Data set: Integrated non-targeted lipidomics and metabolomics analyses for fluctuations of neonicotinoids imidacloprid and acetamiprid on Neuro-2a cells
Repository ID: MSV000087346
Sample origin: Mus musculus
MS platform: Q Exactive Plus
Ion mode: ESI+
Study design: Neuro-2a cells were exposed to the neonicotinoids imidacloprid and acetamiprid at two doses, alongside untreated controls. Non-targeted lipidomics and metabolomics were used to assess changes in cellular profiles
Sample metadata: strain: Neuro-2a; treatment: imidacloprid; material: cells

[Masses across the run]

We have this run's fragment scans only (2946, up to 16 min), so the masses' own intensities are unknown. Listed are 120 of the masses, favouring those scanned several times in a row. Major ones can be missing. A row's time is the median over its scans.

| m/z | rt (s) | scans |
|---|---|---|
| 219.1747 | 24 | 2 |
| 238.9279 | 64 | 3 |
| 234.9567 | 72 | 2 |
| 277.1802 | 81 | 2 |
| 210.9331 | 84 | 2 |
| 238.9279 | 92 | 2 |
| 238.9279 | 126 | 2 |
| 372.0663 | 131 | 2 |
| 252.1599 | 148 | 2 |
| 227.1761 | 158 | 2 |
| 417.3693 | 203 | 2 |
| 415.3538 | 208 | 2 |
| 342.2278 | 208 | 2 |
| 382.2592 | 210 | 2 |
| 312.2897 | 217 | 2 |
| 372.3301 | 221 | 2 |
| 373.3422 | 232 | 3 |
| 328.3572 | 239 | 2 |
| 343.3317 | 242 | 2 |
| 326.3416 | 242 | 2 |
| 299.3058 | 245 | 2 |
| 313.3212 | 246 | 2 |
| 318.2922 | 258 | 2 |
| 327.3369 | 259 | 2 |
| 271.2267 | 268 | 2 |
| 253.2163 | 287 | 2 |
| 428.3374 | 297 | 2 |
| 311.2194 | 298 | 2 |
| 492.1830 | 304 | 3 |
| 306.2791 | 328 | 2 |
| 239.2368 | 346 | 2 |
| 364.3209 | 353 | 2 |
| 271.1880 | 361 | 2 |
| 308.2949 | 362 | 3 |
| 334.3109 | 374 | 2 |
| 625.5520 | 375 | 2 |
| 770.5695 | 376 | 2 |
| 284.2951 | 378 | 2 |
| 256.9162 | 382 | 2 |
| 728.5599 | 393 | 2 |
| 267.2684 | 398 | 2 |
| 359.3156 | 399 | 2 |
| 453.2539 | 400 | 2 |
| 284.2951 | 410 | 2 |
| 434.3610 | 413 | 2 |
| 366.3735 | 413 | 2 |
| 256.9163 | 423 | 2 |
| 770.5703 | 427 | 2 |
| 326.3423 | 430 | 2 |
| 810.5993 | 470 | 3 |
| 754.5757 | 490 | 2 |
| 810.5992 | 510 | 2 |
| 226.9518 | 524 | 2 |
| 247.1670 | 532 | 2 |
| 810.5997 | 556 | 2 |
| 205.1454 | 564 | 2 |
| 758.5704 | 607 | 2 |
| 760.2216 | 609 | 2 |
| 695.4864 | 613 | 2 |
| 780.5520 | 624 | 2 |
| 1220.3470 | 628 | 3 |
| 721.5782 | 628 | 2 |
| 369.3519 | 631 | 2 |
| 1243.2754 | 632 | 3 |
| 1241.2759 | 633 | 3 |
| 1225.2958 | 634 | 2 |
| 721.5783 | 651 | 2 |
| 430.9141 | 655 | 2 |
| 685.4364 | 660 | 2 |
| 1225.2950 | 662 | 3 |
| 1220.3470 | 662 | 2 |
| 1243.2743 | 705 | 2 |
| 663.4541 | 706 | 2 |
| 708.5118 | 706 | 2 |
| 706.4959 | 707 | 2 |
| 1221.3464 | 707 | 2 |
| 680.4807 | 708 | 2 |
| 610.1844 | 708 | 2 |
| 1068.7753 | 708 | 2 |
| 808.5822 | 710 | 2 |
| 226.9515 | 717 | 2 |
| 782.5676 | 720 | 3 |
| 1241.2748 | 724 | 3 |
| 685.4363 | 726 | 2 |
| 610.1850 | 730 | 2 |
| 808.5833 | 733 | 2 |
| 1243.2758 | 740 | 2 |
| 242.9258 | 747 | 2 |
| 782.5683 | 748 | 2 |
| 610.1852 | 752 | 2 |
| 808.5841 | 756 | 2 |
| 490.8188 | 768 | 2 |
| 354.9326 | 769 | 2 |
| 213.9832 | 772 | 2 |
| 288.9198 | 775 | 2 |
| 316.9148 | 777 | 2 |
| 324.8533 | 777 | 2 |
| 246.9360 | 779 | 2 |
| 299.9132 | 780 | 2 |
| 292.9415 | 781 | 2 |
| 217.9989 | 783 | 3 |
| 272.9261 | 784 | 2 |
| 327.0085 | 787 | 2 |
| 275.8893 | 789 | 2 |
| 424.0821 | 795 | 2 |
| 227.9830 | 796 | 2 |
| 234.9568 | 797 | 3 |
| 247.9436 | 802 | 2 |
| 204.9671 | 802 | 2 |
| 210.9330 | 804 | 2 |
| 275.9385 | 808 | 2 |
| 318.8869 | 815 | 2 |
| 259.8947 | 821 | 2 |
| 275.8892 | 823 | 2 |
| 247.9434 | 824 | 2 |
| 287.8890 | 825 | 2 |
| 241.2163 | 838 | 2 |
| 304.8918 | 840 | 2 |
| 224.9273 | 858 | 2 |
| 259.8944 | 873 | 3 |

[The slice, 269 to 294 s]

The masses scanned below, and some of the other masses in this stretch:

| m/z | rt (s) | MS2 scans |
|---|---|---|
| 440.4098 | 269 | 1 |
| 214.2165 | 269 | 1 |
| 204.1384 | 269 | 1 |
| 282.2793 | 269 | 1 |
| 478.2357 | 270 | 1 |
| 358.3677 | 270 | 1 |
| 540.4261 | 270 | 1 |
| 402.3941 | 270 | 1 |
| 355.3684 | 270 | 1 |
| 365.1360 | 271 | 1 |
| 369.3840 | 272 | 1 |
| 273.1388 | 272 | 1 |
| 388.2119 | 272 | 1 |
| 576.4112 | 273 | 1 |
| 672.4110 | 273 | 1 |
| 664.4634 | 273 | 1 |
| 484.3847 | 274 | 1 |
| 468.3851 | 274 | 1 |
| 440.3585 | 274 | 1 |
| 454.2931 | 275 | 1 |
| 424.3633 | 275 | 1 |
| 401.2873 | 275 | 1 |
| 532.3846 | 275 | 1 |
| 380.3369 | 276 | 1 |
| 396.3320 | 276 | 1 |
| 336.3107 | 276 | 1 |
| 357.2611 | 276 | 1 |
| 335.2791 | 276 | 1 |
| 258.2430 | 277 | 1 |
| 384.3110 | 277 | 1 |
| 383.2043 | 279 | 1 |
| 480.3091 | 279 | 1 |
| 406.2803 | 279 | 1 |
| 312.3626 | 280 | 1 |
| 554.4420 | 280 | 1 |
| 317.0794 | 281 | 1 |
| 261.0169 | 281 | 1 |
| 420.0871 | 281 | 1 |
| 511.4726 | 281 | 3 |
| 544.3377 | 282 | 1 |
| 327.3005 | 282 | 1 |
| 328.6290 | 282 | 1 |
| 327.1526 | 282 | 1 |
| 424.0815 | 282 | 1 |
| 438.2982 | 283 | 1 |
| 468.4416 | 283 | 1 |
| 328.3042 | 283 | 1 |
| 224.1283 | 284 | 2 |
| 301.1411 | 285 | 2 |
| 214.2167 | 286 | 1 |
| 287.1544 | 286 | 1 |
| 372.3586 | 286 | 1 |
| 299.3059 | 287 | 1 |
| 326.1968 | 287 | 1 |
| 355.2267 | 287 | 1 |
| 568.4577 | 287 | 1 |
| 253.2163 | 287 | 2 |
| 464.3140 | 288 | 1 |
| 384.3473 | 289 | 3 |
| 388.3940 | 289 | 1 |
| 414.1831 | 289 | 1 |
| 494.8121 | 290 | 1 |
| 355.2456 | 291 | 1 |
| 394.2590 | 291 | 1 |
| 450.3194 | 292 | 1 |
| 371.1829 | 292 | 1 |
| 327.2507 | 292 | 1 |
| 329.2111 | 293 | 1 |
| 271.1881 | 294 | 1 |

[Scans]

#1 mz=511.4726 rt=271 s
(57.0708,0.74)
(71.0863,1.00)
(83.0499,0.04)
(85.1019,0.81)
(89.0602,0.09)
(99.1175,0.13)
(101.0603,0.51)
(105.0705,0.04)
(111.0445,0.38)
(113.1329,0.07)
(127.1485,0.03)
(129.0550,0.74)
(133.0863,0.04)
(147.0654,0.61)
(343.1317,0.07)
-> Ion formula C32H63O4+; adduct and structure open.
Assigned peaks:
57.0708 C4H9+
71.0863 C5H11+
83.0499 C5H7O+
85.1019 C6H13+
99.1175 C7H15+
101.0603 C5H9O2+
105.0705 C8H9+
111.0445 C6H7O2+
113.1329 C8H17+
129.0550 C6H9O3+
147.0654 C6H11O4+

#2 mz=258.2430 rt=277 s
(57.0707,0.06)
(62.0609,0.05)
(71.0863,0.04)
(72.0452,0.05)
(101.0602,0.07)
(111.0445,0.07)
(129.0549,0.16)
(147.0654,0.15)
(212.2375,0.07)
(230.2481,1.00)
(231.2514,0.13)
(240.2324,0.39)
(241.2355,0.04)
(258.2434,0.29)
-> C15H32NO2+; most likely C15H31NO2 as [M+H]+. No structure assigned.
Assigned peaks:
57.0707 C4H9+
62.0609 C2H8NO+
71.0863 C5H11+
72.0452 C3H6NO+
101.0602 C5H9O2+
212.2375 C14H30N+
230.2481 C14H32NO+
240.2324 C15H30NO+
258.2434 C15H32NO2+ (precursor)

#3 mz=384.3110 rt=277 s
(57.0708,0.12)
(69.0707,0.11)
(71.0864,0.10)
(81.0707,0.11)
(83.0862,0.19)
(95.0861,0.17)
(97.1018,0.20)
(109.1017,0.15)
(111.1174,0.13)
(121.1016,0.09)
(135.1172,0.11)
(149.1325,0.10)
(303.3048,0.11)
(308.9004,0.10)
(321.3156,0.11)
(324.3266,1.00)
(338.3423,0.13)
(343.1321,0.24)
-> Best ion formula, uncertain: C22H42NO4+.
Assigned peaks:
57.0708 C4H9+
69.0707 C5H9+
71.0864 C5H11+
81.0707 C6H9+
83.0862 C6H11+
95.0861 C7H11+
97.1018 C7H13+
109.1017 C8H13+
111.1174 C8H15+
121.1016 C9H13+
135.1172 C10H15+
149.1325 C11H17+

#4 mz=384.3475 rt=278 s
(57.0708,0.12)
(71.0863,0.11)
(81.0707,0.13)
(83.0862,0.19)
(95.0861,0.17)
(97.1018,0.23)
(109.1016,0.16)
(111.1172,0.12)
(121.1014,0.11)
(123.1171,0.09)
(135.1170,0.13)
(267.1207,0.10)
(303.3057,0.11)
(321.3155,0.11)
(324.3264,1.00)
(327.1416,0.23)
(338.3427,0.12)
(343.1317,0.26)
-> Ion formula C23H46NO3+; adduct and structure open.
Assigned peaks:
57.0708 C4H9+
71.0863 C5H11+
81.0707 C6H9+
83.0862 C6H11+
95.0861 C7H11+
97.1018 C7H13+
109.1016 C8H13+
111.1172 C8H15+
121.1014 C9H13+
123.1171 C9H15+
135.1170 C10H15+
303.3057 C22H39+
321.3155 C22H41O+
324.3264 C21H42NO+
338.3427 C22H44NO+

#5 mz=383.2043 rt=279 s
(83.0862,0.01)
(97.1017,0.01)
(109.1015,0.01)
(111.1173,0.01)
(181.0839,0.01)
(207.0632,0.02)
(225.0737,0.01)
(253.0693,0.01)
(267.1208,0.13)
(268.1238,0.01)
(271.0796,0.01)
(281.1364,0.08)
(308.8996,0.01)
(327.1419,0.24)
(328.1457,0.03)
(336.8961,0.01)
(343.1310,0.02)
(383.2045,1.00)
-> Likely Tributyl citrate, CCCCOC(=O)CC(O)(CC(=O)OCCCC)C(=O)OCCCC (C18H32O7, [M+Na]+).
Chance of each structure for C18H32O7 [M+Na]+:
0.86 Tributyl citrate, CCCCOC(=O)CC(O)(CC(=O)OCCCC)C(=O)OCCCC
0.06 tris(2-methylpropyl) 2-hydroxypropane-1,2,3-tricarboxylate, CC(C)COC(=O)CC(O)(CC(=O)OCC(C)C)C(=O)OCC(C)C
0.08 not listed
Assigned peaks:
97.1017 C7H13+
207.0632 C9H12NaO4+
225.0737 C9H14NaO5+
253.0693 C10H14NaO6+
267.1208 C12H20NaO5+
271.0796 C10H16NaO7+
281.1364 C13H22NaO5+
327.1419 C14H24NaO7+
383.2045 C18H32NaO7+ (precursor)

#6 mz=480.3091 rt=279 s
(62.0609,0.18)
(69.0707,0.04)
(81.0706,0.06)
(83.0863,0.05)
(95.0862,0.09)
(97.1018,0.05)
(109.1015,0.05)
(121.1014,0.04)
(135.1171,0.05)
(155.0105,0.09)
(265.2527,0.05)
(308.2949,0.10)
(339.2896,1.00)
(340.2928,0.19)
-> lysophosphatidylethanolamine; LPE 18:1; C23H46NO7P; [M+H]+.
Assigned peaks:
62.0609 C2H8NO+
81.0706 C6H9+
83.0863 C6H11+
95.0862 C7H11+
97.1018 C7H13+
109.1015 C8H13+
121.1014 C9H13+
135.1171 C10H15+
155.0105 C3H8O5P+
265.2527 C18H33O+
308.2949 C20H38NO+
339.2896 C21H39O3+

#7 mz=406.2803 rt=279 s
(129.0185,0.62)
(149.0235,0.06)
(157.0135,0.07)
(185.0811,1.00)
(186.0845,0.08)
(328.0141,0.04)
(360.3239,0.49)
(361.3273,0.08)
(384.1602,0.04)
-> [M+NH4]+ of C20H36O7; a weak lead is CCCCCCOC(=O)C(O)(CC(=O)OCCCC)CC(=O)OCCCC or something close to it.
Chance of each structure for C20H36O7 [M+NH4]+:
0.41 CCCCCCOC(=O)C(O)(CC(=O)OCCCC)CC(=O)OCCCC
0.07 CCCCCCOC(=O)CC(O)(CC(=O)OCCCC)C(=O)OCCCC (in silico)
0.52 not listed
Assigned peaks:
129.0185 C5H5O4+
149.0235 C8H5O3+
157.0135 C6H5O5+
185.0811 C9H13O4+

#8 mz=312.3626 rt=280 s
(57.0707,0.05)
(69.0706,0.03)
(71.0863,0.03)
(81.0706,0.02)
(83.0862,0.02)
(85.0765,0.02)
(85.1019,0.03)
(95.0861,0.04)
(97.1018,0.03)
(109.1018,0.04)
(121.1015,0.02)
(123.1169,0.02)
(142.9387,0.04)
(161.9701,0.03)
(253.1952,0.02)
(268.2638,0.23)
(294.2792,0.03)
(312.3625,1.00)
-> Ion formula C21H46N+; adduct and structure open. This scan alone may not settle the call.

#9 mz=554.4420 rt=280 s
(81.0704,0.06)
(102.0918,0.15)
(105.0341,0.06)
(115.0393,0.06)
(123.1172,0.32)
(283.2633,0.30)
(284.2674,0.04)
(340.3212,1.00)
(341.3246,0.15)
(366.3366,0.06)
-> Ion formula C32H60NO6+; adduct and structure open.
Assigned peaks:
81.0704 C6H9+
102.0918 C5H12NO+
105.0341 C7H5O+
115.0393 C5H7O3+
123.1172 C9H15+
283.2633 C18H35O2+
340.3212 C21H42NO2+
366.3366 C23H44NO2+

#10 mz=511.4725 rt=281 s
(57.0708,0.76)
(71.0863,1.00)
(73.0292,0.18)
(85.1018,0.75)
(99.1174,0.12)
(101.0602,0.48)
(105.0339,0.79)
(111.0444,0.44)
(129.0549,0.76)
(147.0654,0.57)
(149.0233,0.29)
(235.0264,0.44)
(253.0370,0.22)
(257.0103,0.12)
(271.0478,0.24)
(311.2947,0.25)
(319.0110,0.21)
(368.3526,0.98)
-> Best ion formula, uncertain: C32H63O4+.
Assigned peaks:
57.0708 C4H9+
71.0863 C5H11+
73.0292 C3H5O2+
85.1018 C6H13+
99.1174 C7H15+
101.0602 C5H9O2+
105.0339 C7H5O+
111.0444 C6H7O2+
129.0549 C6H9O3+
147.0654 C6H11O4+
311.2947 C20H39O2+

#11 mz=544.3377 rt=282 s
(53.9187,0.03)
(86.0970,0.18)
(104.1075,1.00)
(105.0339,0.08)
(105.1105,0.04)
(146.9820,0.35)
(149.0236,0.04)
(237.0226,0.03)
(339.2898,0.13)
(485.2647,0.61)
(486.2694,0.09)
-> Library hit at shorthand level: LPC 18:1 | C26H52NO7P | [M+Na]+. The chain is known only by its carbons and double bonds.
Assigned peaks:
86.0970 C5H12N+
104.1075 C5H14NO+
146.9820 C2H5NaO4P+
339.2898 C21H39O3+
485.2647 C23H43NaO7P+

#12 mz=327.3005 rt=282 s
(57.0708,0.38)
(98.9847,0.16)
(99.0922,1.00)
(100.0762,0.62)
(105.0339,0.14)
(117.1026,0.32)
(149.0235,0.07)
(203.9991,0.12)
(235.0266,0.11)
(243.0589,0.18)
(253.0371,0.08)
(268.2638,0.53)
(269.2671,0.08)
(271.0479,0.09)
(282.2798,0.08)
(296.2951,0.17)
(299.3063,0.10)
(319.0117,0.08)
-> C19H39N2O2+; most likely C19H38N2O2 as [M+H]+. No structure assigned.
Assigned peaks:
57.0708 C4H9+
99.0922 C5H11N2+
100.0762 C5H10NO+
105.0339 C7H5O+
117.1026 C5H13N2O+
268.2638 C17H34NO+
282.2798 C18H36NO+
299.3063 C18H39N2O+

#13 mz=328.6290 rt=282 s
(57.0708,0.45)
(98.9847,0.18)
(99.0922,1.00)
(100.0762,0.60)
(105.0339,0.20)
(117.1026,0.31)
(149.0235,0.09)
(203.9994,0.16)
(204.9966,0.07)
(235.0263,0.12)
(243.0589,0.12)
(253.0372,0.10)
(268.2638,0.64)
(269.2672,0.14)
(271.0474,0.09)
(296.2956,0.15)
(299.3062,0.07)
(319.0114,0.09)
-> By mass alone: 117.1026 C5H13N2O+, 100.0762 C5H10NO+, 99.0922 C5H11N2+.

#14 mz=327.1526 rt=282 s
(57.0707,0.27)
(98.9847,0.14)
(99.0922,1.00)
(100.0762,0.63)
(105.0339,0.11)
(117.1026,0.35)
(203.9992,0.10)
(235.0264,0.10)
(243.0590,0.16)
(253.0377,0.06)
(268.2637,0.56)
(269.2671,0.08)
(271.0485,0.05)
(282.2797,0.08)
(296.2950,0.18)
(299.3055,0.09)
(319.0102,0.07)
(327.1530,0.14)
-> By mass alone: 117.1026 C5H13N2O+, 100.0762 C5H10NO+, 99.0922 C5H11N2+, 57.0707 C4H9+.

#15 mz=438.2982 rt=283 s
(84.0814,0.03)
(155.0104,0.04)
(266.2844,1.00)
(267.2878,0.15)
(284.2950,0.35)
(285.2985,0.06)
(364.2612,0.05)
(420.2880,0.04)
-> C21H44NO6P, seen as [M+H]+: LPE O-16:1.
Assigned peaks:
84.0814 C5H10N+
155.0104 C3H8O5P+
266.2844 C18H36N+
284.2950 C18H38NO+
364.2612 C18H39NO4P+
420.2880 C21H43NO5P+

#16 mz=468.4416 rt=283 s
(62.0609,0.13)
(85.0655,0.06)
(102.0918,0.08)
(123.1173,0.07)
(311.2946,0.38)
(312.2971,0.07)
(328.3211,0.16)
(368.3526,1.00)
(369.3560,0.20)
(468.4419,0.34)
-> Likely CCCCCCCCCCCCCCCCCC(=O)OCCN1C(C)(C)CC(O)CC1(C)C or a close isomer (C29H57NO3, [M+H]+).
Assigned peaks:
62.0609 C2H8NO+
85.0655 C5H9O+
102.0918 C5H12NO+
123.1173 C9H15+
311.2946 C20H39O2+
328.3211 C20H42NO2+
368.3526 C23H46NO2+
468.4419 C29H58NO3+ (precursor)

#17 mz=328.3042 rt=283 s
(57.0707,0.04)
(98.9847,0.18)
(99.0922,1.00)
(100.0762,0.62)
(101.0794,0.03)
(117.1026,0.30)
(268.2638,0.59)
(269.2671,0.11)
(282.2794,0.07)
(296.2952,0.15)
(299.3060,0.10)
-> C19H39N2O2+; most likely C19H38N2O2 as [M+H]+. No structure assigned. What was isolated is the M+1 isotope of that ion.

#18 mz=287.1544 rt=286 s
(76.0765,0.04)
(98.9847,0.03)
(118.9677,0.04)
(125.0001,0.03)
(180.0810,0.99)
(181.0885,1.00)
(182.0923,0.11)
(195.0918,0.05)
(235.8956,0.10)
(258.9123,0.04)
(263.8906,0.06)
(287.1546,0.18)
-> C20H19N2+; most likely C20H18N2 as [M+H]+. No structure assigned.
Assigned peaks:
180.0810 C13H10N+
181.0885 C13H11N+•
195.0918 C13H11N2+
287.1546 C20H19N2+ (precursor)

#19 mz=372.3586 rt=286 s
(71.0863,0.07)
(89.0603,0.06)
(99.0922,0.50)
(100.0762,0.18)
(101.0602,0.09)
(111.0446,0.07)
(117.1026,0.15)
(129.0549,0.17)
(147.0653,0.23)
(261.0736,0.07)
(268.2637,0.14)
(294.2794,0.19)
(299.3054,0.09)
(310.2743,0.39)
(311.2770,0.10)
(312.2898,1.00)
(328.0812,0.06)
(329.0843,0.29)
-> By mass alone: 129.0549 C6H9O3+, 117.1026 C5H13N2O+, 111.0446 C6H7O2+, 101.0602 C5H9O2+, 100.0762 C5H10NO+, 99.0922 C5H11N2+, 89.0603 C4H9O2+, 71.0863 C5H11+.

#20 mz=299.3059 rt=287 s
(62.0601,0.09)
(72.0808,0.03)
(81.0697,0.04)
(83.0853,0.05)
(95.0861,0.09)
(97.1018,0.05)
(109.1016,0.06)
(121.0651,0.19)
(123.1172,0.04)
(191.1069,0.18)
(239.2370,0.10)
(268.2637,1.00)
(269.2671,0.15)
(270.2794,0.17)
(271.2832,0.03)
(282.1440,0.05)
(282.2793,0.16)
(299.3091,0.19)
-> C18H39N2O+; most likely C18H38N2O as [M+H]+. No structure assigned.
Assigned peaks:
62.0601 C2H8NO+
81.0697 C6H9+
83.0853 C6H11+
95.0861 C7H11+
97.1018 C7H13+
109.1016 C8H13+
123.1172 C9H15+
239.2370 C16H31O+
268.2637 C17H34NO+
270.2794 C17H36NO+
282.2793 C18H36NO+
299.3091 C18H39N2O+ (precursor)

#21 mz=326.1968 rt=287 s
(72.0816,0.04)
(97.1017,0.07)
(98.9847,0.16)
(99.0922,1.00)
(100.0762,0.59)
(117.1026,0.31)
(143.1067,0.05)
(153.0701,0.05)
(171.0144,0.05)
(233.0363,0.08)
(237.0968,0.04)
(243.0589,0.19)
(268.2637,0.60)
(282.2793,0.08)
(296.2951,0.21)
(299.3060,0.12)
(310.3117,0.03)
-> Best ion formula, uncertain: C17H28NO5+. This spectrum alone may not be enough to confirm it. Much of the strong signal is not assigned to this ion.

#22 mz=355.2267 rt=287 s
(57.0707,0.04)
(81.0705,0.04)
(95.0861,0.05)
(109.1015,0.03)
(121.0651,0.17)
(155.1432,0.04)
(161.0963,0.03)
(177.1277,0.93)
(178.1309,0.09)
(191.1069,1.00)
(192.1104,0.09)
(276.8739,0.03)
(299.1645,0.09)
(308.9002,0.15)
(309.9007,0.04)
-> C23H31O3+; most likely C23H30O3 as [M+H]+. No structure assigned.
Chance of each structure for C23H30O3 [M+H]+:
0.14 Cc1cc(C(C)(C)C)cc(Cc2cc(C(C)(C)C)cc(C=O)c2O)c1O
0.86 not listed
Assigned peaks:
57.0707 C4H9+
95.0861 C7H11+
121.0651 C8H9O+
155.1432 C10H19O+
177.1277 C12H17O+
191.1069 C12H15O2+
299.1645 C19H23O3+

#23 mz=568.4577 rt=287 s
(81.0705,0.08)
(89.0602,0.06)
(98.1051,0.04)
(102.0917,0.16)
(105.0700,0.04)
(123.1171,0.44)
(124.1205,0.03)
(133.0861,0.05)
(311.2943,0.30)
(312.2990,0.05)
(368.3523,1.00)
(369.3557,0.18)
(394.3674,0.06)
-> C33H62NO6+; most likely C33H61NO6 as [M+H]+. No structure assigned.
Chance of each structure for C33H61NO6 [M+H]+:
0.22 CCCCCCCCCCCCCCCCCC(=O)OCCN1C(C)(C)CC(OC(=O)CCC(=O)O)CC1(C)C (in silico)
0.78 not listed
Assigned peaks:
81.0705 C6H9+
102.0917 C5H12NO+
105.0700 C8H9+
123.1171 C9H15+
311.2943 C20H39O2+
368.3523 C23H46NO2+

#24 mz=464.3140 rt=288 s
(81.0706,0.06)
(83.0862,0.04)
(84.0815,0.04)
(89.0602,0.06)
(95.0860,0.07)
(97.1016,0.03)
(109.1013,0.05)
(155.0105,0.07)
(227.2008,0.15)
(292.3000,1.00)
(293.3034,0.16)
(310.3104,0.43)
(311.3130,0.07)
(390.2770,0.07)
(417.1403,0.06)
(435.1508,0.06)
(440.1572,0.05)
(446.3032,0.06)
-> C23H46NO6P, [M+H]+: LPE O-18:2 or an isomer (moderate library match).
Assigned peaks:
81.0706 C6H9+
83.0862 C6H11+
84.0815 C5H10N+
95.0860 C7H11+
97.1016 C7H13+
109.1013 C8H13+
155.0105 C3H8O5P+
292.3000 C20H38N+
310.3104 C20H40NO+
390.2770 C20H41NO4P+
446.3032 C23H45NO5P+

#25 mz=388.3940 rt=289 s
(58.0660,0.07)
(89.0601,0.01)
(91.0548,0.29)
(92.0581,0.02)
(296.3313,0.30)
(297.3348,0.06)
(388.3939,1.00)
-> Ion formula C27H50N+; adduct and structure open. Class: Benzene and substituted derivatives.
Assigned peaks:
58.0660 C3H8N+
91.0548 C7H7+
296.3313 C20H42N+
388.3939 C27H50N+ (precursor)

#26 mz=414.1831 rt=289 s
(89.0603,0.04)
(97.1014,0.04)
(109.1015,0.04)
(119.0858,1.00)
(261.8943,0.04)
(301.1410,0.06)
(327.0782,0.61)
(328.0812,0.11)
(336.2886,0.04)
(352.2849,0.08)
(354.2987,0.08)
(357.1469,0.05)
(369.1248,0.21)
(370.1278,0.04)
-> By mass alone: 119.0858 C9H11+. Candidate ion formulas, none certain: C23H29NO4P+ 0.22.

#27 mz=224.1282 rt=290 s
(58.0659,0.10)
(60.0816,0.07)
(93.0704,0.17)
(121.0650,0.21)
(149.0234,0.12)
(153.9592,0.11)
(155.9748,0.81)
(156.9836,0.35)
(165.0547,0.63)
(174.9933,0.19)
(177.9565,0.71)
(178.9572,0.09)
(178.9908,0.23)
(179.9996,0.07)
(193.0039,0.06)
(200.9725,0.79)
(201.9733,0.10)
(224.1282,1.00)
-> Best ion formula, uncertain: C12H18NO3+. Much of the strong signal is not assigned to this ion.

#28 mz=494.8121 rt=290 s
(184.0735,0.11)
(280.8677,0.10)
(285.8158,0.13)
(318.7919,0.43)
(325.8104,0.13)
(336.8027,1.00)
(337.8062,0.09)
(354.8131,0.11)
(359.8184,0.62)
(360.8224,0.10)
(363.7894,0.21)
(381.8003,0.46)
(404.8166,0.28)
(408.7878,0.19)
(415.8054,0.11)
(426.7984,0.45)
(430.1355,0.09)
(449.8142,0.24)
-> Reads as inorganic or metal-containing ion.

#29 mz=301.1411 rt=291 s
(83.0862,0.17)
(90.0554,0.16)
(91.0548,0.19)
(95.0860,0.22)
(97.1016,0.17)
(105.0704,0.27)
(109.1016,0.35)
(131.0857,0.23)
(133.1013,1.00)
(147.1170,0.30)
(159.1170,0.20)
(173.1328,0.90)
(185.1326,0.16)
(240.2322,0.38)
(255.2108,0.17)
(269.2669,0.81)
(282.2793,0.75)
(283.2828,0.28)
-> Best ion formula, uncertain: C16H22NaO4+. This scan alone may not settle the call.
Assigned peaks:
83.0862 C6H11+
91.0548 C7H7+
95.0860 C7H11+
97.1016 C7H13+
105.0704 C8H9+
109.1016 C8H13+
131.0857 C10H11+
133.1013 C10H13+
147.1170 C11H15+
159.1170 C12H15+
173.1328 C13H17+
185.1326 C14H17+

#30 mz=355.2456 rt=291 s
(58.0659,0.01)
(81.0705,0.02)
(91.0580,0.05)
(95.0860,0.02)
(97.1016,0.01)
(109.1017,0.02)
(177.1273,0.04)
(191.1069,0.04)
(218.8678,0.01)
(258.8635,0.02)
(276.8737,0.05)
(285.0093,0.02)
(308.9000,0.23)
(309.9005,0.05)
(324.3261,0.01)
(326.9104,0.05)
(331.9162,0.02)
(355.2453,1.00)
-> By mass alone: 109.1017 C8H13+, 97.1016 C7H13+, 95.0860 C7H11+, 81.0705 C6H9+, 58.0659 C3H8N+.

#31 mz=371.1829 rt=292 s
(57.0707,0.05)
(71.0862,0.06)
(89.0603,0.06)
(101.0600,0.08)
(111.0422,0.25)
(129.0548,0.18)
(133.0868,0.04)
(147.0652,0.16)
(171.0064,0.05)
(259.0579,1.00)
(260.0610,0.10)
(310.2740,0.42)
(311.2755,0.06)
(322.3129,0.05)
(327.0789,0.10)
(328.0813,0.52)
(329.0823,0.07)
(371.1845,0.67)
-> Best ion formula, uncertain: C20H28NaO5+.
Assigned peaks:
57.0707 C4H9+
71.0862 C5H11+
101.0600 C5H9O2+
111.0422 C4H8NaO2+
129.0548 C6H9O3+
147.0652 C6H11O4+
259.0579 C12H12NaO5+
371.1845 C20H28NaO5+ (precursor)

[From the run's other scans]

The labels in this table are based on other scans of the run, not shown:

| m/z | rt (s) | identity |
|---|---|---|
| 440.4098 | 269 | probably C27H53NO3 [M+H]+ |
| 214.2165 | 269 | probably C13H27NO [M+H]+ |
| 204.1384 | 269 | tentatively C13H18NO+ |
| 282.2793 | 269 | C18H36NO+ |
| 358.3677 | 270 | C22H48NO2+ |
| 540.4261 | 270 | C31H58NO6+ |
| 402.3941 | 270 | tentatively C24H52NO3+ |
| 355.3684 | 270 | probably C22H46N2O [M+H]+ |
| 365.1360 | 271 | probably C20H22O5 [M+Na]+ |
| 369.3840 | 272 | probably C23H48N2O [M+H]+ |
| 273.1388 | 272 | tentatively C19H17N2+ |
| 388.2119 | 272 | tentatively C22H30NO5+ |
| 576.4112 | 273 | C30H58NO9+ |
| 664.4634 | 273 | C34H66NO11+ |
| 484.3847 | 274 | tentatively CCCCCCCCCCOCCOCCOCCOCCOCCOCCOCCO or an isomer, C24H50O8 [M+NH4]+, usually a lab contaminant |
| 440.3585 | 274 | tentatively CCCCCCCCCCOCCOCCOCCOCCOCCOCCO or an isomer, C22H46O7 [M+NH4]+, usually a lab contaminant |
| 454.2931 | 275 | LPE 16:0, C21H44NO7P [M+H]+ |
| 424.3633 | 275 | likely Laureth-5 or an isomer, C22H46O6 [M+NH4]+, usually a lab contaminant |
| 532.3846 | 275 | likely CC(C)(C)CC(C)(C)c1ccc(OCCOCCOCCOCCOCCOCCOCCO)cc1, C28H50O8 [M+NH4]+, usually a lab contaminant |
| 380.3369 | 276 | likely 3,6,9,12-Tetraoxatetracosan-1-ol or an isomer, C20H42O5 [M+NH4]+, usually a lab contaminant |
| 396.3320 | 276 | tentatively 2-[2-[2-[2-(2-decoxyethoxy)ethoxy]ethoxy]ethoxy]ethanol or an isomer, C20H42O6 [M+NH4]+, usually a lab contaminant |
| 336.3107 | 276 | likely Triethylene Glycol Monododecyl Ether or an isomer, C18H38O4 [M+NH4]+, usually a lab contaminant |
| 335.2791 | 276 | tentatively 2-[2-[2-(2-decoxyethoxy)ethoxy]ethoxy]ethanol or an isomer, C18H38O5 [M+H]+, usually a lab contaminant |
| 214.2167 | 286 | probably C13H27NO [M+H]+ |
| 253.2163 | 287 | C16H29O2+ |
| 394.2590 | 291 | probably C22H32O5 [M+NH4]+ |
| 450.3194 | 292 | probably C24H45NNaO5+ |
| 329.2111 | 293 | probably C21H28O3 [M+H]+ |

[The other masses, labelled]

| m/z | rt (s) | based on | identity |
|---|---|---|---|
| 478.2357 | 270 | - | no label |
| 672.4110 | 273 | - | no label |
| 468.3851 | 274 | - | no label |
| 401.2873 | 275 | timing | probably [M+Na]+ of the molecule that gives 396.3320 (C20H42O6), usually a lab contaminant |
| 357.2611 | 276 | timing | probably [M+Na]+ of the molecule that gives 335.2791 (C18H38O5), usually a lab contaminant |
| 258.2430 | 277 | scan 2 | probably C15H31NO2 [M+H]+ |
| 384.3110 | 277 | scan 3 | tentatively C22H42NO4+ |
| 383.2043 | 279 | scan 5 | likely Tributyl citrate, C18H32O7 [M+Na]+, usually a lab contaminant |
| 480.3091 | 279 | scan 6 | LPE 18:1, C23H46NO7P [M+H]+ |
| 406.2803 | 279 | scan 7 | tentatively CCCCCCOC(=O)C(O)(CC(=O)OCCCC)CC(=O)OCCCC or an isomer, C20H36O7 [M+NH4]+, usually a lab contaminant |
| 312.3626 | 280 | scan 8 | probably C21H46N+ |
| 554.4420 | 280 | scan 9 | C32H60NO6+ |
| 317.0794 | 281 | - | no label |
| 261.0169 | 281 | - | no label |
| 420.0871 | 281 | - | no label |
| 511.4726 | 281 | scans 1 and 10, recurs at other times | C32H63O4+ (perhaps background, or a peak's tail) |
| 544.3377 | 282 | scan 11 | putatively LPC 18:1, C26H52NO7P [M+Na]+ |
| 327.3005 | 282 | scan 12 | probably C19H38N2O2 [M+H]+ |
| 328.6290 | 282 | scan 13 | no label |
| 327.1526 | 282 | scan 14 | no label |
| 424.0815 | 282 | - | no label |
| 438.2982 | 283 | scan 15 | putatively LPE O-16:1, C21H44NO6P [M+H]+ |
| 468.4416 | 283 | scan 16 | likely CCCCCCCCCCCCCCCCCC(=O)OCCN1C(C)(C)CC(O)CC1(C)C or an isomer, C29H57NO3 [M+H]+, usually a lab contaminant |
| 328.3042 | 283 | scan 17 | perhaps an isotope peak of C19H39N2O2+ |
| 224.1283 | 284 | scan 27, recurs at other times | tentatively C12H18NO3+ (the spectrum may be mixed) (perhaps background, or a peak's tail) |
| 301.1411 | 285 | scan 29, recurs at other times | tentatively C16H22NaO4+ (perhaps background, or a peak's tail) |
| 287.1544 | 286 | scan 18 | probably C20H18N2 [M+H]+ |
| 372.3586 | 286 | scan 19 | no label |
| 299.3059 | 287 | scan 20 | probably C18H38N2O [M+H]+ |
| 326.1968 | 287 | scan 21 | tentatively C17H28NO5+ (the spectrum may be mixed) |
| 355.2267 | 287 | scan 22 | probably C23H30O3 [M+H]+ |
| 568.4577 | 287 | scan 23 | probably C33H61NO6 [M+H]+ |
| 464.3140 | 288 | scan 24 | tentatively LPE O-18:2 or an isomer, C23H46NO6P [M+H]+ |
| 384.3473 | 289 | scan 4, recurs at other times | C23H46NO3+ (perhaps background, or a peak's tail) |
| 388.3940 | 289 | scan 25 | C27H50N+ |
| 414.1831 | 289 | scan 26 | no label |
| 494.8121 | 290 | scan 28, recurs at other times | probably an inorganic or metal-containing ion (perhaps background, or a peak's tail) |
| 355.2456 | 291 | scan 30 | no label |
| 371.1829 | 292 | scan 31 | tentatively C20H28NaO5+ |
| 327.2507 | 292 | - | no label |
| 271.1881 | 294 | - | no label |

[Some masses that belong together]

- At 276 s, 2 masses probably come from one molecule, tentatively 2-[2-[2-[2-(2-decoxyethoxy)ethoxy]ethoxy]ethoxy]ethanol or an isomer (C20H42O6), usually a lab contaminant: 396.3320 [M+NH4]+ and 401.2873 [M+Na]+.
- At 276 s, 2 masses probably come from one molecule, tentatively 2-[2-[2-(2-decoxyethoxy)ethoxy]ethoxy]ethanol or an isomer (C18H38O5), usually a lab contaminant: 335.2791 [M+H]+ and 357.2611 [M+Na]+.